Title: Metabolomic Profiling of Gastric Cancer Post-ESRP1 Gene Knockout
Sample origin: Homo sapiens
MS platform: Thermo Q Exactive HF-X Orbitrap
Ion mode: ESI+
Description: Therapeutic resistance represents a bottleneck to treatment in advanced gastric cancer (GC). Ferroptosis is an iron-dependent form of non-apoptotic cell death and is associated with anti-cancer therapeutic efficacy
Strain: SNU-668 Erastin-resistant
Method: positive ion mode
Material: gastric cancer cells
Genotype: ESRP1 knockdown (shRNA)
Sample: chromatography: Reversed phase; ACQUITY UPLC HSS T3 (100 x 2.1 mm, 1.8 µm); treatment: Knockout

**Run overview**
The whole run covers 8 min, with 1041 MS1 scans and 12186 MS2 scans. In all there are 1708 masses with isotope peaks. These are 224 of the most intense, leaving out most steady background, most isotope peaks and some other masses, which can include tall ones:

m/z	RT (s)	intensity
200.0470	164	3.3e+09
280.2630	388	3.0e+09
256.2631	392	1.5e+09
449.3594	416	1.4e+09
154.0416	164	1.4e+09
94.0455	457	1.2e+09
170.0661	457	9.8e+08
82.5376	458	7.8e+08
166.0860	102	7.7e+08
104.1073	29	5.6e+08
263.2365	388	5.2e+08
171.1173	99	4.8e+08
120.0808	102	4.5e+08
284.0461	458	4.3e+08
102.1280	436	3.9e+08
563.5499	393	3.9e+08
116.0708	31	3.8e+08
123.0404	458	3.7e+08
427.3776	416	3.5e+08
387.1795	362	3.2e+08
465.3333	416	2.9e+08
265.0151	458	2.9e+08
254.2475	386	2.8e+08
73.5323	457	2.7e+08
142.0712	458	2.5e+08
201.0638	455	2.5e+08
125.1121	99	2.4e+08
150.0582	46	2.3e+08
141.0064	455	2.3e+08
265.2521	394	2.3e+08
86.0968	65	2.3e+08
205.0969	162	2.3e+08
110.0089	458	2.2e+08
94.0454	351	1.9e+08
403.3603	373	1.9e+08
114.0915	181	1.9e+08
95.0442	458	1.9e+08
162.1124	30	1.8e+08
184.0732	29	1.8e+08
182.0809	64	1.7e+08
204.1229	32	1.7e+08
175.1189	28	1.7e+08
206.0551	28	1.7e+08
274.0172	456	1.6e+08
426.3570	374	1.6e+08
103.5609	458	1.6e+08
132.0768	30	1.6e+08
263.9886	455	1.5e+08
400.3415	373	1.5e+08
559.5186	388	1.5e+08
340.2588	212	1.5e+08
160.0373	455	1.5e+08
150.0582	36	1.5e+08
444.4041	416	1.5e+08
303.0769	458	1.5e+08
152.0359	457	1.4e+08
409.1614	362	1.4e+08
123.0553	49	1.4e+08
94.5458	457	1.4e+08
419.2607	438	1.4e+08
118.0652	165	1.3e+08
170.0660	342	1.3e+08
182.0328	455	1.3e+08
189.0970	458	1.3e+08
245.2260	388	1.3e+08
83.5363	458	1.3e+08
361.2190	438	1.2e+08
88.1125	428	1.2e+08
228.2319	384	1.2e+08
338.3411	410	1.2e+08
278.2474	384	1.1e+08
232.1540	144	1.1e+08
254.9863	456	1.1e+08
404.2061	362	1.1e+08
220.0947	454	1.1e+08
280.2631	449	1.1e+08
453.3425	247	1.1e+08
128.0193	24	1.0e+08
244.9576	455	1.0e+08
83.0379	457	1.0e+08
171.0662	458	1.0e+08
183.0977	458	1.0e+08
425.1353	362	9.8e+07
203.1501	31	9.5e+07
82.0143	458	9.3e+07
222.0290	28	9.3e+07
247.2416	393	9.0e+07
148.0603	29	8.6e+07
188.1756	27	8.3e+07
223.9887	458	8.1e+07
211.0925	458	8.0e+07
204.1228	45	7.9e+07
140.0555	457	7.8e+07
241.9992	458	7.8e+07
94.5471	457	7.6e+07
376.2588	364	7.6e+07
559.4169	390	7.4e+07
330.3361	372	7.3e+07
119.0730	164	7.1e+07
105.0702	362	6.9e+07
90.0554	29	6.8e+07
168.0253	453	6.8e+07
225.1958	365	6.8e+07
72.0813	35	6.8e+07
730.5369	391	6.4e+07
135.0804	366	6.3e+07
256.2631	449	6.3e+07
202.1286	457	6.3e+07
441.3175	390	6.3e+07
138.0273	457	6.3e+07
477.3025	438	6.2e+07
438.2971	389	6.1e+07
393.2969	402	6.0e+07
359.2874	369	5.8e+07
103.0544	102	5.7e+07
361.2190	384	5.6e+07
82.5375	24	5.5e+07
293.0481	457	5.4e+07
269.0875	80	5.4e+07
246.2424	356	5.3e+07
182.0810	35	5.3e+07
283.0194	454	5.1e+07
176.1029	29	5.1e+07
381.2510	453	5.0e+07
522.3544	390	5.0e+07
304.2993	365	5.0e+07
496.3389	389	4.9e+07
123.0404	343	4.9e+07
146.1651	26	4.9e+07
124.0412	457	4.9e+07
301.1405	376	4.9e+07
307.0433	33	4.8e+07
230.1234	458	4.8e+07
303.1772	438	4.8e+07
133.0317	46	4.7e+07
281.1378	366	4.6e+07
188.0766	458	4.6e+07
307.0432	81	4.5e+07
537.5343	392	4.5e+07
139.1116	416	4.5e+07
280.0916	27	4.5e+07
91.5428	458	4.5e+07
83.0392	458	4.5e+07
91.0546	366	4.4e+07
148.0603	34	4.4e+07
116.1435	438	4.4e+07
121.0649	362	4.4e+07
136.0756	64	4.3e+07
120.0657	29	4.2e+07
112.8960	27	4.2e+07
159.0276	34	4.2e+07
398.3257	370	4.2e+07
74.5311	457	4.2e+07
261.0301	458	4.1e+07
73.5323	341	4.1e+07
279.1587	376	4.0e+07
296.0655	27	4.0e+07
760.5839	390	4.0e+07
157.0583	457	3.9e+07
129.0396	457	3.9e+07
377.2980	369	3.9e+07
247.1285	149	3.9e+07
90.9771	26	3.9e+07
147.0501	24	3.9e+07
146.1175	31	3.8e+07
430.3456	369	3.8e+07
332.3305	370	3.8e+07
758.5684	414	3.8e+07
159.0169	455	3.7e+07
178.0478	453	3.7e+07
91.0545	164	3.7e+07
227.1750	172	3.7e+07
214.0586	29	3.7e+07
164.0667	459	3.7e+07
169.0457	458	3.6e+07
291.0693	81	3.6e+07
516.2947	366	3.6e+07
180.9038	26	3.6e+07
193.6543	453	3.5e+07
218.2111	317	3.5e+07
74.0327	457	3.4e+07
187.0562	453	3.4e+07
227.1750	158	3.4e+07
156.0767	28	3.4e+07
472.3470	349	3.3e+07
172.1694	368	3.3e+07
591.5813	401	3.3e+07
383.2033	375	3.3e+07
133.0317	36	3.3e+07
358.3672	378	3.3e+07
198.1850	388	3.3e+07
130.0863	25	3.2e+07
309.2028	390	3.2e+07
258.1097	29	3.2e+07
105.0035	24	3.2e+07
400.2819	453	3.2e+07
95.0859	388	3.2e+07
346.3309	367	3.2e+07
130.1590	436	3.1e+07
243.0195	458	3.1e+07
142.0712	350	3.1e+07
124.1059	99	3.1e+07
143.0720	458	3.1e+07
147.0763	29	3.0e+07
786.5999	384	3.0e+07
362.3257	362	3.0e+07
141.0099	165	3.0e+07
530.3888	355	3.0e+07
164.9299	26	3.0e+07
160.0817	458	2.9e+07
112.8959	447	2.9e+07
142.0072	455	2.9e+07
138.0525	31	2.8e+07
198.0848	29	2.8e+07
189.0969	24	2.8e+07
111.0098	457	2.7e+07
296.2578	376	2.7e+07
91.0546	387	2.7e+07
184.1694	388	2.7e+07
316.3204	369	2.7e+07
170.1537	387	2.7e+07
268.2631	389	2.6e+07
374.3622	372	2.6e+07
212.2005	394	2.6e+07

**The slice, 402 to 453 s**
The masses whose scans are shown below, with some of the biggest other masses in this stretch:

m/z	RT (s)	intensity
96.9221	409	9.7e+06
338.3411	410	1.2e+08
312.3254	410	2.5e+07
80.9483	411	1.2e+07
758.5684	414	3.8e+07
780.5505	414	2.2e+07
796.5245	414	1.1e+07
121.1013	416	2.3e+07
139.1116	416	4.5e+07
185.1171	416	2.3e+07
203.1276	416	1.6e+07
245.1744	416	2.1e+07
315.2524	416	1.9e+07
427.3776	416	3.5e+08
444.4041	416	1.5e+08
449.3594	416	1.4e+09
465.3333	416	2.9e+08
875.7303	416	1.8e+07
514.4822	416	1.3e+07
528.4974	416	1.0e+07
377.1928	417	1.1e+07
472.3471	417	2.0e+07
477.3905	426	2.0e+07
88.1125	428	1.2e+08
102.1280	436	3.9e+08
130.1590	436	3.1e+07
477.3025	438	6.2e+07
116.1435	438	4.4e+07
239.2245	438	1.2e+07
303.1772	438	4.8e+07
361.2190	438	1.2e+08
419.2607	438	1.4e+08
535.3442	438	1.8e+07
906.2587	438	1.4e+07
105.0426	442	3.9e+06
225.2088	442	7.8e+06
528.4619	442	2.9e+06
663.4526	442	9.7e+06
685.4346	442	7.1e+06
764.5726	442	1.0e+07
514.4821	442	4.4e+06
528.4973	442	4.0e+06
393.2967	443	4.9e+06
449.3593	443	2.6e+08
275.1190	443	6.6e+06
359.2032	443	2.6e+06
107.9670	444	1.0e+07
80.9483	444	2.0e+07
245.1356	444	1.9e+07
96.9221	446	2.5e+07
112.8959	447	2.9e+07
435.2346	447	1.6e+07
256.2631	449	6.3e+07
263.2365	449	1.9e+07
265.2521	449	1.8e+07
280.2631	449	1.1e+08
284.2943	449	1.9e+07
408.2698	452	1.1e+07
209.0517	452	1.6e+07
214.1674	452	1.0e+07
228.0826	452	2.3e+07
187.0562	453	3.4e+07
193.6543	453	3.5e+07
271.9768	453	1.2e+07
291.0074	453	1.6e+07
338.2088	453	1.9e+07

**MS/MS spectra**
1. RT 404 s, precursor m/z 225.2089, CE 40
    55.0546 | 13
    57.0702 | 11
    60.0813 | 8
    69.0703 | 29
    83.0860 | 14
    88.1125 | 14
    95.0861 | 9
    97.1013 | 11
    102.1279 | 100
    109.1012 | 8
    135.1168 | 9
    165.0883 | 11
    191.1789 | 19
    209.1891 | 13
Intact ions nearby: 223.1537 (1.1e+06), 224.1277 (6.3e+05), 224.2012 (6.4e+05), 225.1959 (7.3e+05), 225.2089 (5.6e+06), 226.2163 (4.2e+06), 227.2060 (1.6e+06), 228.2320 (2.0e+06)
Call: Low-mass fragments fit 102.1279 C6H16N+, 88.1125 C5H14N+, 60.0813 C3H10N+.

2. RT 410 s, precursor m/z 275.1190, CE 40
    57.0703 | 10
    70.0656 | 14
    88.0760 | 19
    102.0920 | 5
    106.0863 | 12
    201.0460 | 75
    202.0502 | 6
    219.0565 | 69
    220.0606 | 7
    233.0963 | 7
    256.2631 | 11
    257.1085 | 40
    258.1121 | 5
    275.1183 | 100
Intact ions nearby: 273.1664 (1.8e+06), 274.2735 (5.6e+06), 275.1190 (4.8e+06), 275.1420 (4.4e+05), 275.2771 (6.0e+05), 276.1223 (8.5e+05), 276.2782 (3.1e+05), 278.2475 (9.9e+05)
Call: Neutral losses: H2O to 257.1085, C4H8 to 219.0565. Low-mass fragments fit 106.0863 C4H12NO2+, 102.0920 C5H12NO+, 88.0760 C4H10NO+, 70.0656 C4H8N+, 57.0703 C4H9+.

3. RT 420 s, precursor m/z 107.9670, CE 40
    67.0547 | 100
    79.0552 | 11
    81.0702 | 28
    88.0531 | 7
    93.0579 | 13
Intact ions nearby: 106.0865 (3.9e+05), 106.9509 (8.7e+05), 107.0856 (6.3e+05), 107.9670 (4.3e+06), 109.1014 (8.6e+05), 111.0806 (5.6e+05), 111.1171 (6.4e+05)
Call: No annotation.

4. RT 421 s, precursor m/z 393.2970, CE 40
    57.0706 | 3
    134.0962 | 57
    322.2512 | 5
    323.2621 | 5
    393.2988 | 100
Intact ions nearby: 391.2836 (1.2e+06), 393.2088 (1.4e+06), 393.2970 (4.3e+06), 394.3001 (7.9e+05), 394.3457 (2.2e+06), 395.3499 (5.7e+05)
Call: Composition C22H42NaO4+; not identified further. This scan alone may not settle the call.

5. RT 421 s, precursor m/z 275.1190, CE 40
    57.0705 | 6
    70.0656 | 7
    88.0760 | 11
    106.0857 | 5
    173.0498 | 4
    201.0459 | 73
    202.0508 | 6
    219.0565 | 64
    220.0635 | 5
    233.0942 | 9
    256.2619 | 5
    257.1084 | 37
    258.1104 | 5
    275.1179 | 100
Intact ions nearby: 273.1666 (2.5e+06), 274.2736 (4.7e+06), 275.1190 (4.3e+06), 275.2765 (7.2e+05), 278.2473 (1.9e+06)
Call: Neutral losses: H2O to 257.1084, C4H8 to 219.0565. Low-mass fragments fit 88.0760 C4H10NO+, 70.0656 C4H8N+, 57.0705 C4H9+.

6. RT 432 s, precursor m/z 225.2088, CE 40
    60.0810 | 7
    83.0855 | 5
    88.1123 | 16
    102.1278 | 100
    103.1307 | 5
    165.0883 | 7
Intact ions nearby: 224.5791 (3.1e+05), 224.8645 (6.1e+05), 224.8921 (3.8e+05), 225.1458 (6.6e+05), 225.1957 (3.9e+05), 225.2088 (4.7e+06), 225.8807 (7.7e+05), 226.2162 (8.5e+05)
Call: Low-mass fragments fit 102.1278 C6H16N+, 88.1123 C5H14N+, 60.0810 C3H10N+.

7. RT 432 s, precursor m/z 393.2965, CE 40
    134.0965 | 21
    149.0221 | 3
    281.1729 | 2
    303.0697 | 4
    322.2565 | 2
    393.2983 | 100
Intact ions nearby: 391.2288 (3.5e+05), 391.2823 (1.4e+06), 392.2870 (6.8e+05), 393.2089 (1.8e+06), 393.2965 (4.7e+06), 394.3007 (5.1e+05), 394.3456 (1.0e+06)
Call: Low-mass fragments fit 134.0965 C9H12N+.

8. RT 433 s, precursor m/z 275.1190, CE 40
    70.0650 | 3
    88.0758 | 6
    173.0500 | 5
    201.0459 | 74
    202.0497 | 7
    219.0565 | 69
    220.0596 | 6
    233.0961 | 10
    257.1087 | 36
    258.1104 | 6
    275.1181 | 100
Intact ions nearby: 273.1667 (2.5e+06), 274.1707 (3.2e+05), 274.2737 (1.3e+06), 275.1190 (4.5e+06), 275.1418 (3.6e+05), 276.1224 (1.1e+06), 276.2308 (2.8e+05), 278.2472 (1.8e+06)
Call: Ranked ion formulas (unconfirmed): C16H20O2P+, score 0.93. Top candidate: [M+H]+ of C16H19O2P. Neutral losses: H2O to 257.1087, C4H8 to 219.0565.

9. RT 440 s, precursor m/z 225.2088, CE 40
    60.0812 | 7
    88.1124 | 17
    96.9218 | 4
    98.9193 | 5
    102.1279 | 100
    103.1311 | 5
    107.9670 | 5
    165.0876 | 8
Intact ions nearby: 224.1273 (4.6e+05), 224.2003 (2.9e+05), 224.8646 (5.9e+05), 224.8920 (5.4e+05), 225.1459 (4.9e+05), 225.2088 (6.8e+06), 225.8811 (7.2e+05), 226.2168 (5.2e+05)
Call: Low-mass fragments fit 102.1279 C6H16N+, 88.1124 C5H14N+, 60.0812 C3H10N+.

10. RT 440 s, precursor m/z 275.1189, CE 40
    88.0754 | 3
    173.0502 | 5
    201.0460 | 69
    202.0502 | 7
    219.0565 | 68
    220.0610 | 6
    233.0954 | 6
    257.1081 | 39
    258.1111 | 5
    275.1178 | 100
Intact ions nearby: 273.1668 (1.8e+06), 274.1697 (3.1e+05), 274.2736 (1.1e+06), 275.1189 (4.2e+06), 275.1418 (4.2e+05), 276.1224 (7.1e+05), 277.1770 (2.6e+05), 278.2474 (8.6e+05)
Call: Ranked ion formulas (unconfirmed): C15H16FN2O2+, score 0.09. Neutral losses: H2O to 257.1081, C4H8 to 219.0565.

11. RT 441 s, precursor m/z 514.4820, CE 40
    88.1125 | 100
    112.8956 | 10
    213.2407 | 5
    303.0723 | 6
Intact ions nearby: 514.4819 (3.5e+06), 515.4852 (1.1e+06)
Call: Ranked ion formulas (unconfirmed): C31H64NO4+, score 0.84. Low-mass fragments fit 88.1125 C5H14N+.

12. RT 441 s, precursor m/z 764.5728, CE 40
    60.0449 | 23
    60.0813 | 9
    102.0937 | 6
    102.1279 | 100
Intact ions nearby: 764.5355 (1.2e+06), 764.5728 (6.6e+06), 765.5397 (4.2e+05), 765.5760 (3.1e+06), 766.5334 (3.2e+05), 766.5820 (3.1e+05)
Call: Low-mass fragments fit 102.1279 C6H16N+, 60.0813 C3H10N+, 60.0449 C2H6NO+.

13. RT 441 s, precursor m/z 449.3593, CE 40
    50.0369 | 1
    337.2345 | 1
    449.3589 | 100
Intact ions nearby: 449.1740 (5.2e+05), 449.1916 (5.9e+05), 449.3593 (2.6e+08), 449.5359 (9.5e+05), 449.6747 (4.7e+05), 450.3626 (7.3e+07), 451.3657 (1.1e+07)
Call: C26H50NaO4+; most likely C26H50O4 as [M+Na]+. No structure assigned. (p = 0.78). Likely class: Fatty Acyls.
Ranked candidates for C26H50O4 [M+Na]+: 0.16 bis (2ethylhexyl) sebacate, CCCCC(CC)COC(=O)CCCCCCCCC(=O)OCC(CC)CCCC | 0.12 Dioctyl sebacate, CCCCCCCCOC(=O)CCCCCCCCC(=O)OCCCCCCCC | 0.07 bis(6-methylheptyl) decanedioate, CC(C)CCCCCOC(=O)CCCCCCCCC(=O)OCCCCCC(C)C | 0.65 not listed
Peak assignments: 337.2345 C18H34NaO4+ | 449.3589 C26H50NaO4+ (precursor)

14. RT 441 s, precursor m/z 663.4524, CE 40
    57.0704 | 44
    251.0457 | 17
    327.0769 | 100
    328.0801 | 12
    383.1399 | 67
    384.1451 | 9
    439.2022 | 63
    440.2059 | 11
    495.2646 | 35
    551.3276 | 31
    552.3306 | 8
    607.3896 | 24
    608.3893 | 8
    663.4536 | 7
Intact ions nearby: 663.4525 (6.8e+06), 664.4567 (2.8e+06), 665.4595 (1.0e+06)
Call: Low-mass fragments fit 57.0704 C4H9+.

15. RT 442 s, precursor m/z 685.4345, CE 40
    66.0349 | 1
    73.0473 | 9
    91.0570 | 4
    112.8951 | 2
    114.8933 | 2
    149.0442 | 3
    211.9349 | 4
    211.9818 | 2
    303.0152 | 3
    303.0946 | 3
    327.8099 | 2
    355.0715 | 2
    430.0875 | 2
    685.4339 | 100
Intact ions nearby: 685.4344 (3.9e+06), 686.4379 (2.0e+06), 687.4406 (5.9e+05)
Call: Composition C42H63NaO4P+; not identified further. This ion alone may not settle the call.

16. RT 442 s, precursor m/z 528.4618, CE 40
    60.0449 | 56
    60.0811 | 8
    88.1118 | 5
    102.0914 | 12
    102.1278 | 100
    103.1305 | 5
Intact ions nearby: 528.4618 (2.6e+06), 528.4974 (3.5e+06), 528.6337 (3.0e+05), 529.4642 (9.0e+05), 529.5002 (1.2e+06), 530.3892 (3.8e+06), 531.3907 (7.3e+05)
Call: Ranked ion formulas (unconfirmed): C31H62NO5+, score 0.92. Low-mass fragments fit 102.1278 C6H16N+, 102.0914 C5H12NO+, 88.1118 C5H14N+, 60.0811 C3H10N+, 60.0449 C2H6NO+. The spectrum may be mixed.

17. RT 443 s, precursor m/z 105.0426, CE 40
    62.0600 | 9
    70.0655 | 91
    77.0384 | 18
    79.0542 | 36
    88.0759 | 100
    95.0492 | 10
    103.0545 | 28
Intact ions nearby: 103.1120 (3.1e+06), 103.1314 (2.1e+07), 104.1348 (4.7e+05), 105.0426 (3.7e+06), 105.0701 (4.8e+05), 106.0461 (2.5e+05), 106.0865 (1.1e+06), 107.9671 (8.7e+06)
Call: Low-mass fragments fit 77.0384 C6H5+.

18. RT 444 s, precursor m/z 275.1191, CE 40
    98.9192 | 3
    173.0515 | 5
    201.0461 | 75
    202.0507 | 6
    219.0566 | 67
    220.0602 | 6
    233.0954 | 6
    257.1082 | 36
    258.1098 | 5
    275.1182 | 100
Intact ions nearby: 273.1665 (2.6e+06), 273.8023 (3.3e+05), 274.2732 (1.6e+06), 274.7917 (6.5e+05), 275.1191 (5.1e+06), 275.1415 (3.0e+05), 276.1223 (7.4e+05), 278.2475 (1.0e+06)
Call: Neutral losses: H2O to 257.1082, C4H8 to 219.0566.

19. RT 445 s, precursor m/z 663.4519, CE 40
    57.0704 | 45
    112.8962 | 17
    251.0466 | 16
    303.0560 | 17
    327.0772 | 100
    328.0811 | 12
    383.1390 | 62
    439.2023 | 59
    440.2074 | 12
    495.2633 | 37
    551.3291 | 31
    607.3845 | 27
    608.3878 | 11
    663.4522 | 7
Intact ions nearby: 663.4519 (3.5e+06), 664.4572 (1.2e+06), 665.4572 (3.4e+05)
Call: Ion formula probably C42H64O4P+. This spectrum alone may not be enough to confirm it.

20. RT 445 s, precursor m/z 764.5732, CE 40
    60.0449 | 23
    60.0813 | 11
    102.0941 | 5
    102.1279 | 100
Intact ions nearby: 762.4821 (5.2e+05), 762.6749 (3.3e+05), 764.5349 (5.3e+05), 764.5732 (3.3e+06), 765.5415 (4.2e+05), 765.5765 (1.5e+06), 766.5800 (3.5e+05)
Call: Low-mass fragments fit 102.1279 C6H16N+, 60.0813 C3H10N+, 60.0449 C2H6NO+.

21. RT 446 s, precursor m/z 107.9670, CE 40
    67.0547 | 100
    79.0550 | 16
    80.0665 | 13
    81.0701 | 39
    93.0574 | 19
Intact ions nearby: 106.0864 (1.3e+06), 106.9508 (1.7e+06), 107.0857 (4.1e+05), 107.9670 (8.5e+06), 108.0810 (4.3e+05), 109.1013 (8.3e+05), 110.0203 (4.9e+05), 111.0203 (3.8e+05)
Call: Unknown.

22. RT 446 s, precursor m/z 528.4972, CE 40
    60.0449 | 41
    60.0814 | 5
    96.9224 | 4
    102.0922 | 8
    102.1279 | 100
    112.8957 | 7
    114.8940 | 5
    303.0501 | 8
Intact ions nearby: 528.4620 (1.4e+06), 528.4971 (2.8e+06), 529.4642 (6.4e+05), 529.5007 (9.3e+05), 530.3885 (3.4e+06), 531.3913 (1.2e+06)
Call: Ranked ion formulas (unconfirmed): C32H66NO4+, score 0.85. Low-mass fragments fit 102.1279 C6H16N+, 60.0449 C2H6NO+.

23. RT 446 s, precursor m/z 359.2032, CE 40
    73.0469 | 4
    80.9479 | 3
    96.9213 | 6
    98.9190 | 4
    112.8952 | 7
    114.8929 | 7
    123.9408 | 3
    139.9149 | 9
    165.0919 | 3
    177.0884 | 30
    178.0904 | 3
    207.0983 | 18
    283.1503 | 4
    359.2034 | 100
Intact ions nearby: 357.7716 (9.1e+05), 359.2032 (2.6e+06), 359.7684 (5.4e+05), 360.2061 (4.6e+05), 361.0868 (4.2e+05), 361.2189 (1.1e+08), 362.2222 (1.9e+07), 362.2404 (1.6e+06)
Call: Ion formula probably C14H27N6O5+. (p = 0.86).
Peak assignments: 165.0919 C10H13O2+ | 177.0884 C7H9N6+ | 207.0983 C7H15N2O5+ | 359.2034 C14H27N6O5+ (precursor)

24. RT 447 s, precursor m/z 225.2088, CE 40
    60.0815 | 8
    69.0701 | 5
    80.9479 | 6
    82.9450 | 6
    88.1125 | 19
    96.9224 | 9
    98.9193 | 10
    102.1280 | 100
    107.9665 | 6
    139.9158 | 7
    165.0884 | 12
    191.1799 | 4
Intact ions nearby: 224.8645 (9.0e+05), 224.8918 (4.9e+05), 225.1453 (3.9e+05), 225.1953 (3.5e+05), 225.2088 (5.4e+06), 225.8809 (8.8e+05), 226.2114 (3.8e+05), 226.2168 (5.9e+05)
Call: Low-mass fragments fit 102.1280 C6H16N+, 88.1125 C5H14N+.

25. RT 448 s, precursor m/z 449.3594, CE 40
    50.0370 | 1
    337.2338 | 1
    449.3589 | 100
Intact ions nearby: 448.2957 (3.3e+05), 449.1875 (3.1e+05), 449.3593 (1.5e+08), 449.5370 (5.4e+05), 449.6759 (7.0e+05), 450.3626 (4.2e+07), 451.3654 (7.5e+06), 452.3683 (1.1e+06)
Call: C26H50NaO4+; most likely C26H50O4 as [M+Na]+. No structure assigned.

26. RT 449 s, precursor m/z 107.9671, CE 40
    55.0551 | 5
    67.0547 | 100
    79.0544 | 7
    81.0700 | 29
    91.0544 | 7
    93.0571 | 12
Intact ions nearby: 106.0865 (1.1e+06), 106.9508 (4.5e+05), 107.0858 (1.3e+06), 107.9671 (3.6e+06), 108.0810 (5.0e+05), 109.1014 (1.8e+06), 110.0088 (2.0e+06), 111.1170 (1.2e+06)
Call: No confident match or formula.

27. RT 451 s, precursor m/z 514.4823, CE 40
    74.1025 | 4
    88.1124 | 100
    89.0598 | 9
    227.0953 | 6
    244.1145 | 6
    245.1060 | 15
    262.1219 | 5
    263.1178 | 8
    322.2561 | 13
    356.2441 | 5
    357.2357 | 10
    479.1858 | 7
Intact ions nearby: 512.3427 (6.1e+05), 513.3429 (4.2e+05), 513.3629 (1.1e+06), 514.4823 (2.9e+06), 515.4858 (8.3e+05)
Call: Ranked ion formulas (unconfirmed): C31H64NO4+, score 0.44. Low-mass fragments fit 89.0598 C4H9O2+, 88.1124 C5H14N+.

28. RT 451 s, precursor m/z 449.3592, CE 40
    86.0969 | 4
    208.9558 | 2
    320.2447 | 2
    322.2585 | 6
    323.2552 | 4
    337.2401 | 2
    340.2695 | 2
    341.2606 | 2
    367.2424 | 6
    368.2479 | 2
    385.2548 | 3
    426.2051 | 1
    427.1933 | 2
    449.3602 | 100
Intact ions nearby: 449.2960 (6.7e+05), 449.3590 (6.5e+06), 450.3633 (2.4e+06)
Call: Low-mass fragments fit 86.0969 C5H12N+.

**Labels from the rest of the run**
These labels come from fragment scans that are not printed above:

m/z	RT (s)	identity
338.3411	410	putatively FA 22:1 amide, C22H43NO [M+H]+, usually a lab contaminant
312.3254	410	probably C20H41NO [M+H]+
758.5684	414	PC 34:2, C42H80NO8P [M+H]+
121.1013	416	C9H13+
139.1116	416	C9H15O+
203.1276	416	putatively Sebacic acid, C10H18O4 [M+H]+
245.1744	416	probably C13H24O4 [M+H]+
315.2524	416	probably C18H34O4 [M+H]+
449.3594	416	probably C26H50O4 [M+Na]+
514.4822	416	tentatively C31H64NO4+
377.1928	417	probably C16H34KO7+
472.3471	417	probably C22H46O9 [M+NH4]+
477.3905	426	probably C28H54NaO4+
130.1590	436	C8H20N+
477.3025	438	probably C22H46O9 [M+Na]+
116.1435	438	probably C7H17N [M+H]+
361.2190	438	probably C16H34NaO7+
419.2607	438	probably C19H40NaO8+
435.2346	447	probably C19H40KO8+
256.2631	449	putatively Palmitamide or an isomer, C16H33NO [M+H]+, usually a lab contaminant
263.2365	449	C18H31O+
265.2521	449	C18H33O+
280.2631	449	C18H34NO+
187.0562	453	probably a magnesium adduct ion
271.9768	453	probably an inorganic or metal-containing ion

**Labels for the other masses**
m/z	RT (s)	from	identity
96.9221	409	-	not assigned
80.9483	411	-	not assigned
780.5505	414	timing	probably [M+Na]+ of the molecule that gives 758.5684 (PC 34:2)
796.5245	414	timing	probably [M+K]+ of the molecule that gives 758.5684 (PC 34:2)
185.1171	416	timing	probably [M+H-H2O]+ of the molecule that gives 203.1276 (putatively Sebacic acid)
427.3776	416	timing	probably [M+H]+ of the molecule that gives 449.3594 (C26H50O4)
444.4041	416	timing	probably [M+NH4]+ of the molecule that gives 449.3594 (C26H50O4)
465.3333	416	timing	probably [M+K]+ of the molecule that gives 449.3594 (C26H50O4)
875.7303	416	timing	probably [2M+Na]+ of the molecule that gives 449.3594 (C26H50O4)
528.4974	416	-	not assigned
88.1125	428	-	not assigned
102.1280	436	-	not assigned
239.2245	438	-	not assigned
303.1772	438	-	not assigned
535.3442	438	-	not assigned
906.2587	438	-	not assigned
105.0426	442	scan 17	not assigned
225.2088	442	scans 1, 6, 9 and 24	not assigned
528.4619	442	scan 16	not assigned
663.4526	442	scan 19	tentatively C42H64O4P+
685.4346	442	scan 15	probably C42H63NaO4P+
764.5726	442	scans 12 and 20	not assigned
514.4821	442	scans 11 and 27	not assigned
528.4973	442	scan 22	not assigned
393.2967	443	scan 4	probably C22H42NaO4+
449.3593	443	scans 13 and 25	probably C26H50O4 [M+Na]+
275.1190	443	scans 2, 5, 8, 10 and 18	not assigned
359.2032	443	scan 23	tentatively C14H27N6O5+
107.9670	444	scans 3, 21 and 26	not assigned
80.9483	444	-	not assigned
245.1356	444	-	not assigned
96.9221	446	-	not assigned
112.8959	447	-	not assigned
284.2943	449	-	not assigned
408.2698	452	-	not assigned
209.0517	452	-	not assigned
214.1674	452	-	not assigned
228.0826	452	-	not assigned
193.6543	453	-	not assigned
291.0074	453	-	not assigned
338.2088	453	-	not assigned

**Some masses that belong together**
- At 414 s, 3 masses probably come from one molecule, PC 34:2 (C42H80NO8P): 758.5684 [M+H]+, 780.5505 [M+Na]+ and 796.5245 [M+K]+.
- At 416 s, 2 masses probably come from one molecule, putatively Sebacic acid (C10H18O4): 203.1276 [M+H]+ and 185.1171 [M+H-H2O]+.
- At 416 s, 5 masses probably come from one molecule, C26H50O4: 449.3594 [M+Na]+, 427.3776 [M+H]+, 444.4041 [M+NH4]+, 465.3333 [M+K]+ and 875.7303 [2M+Na]+.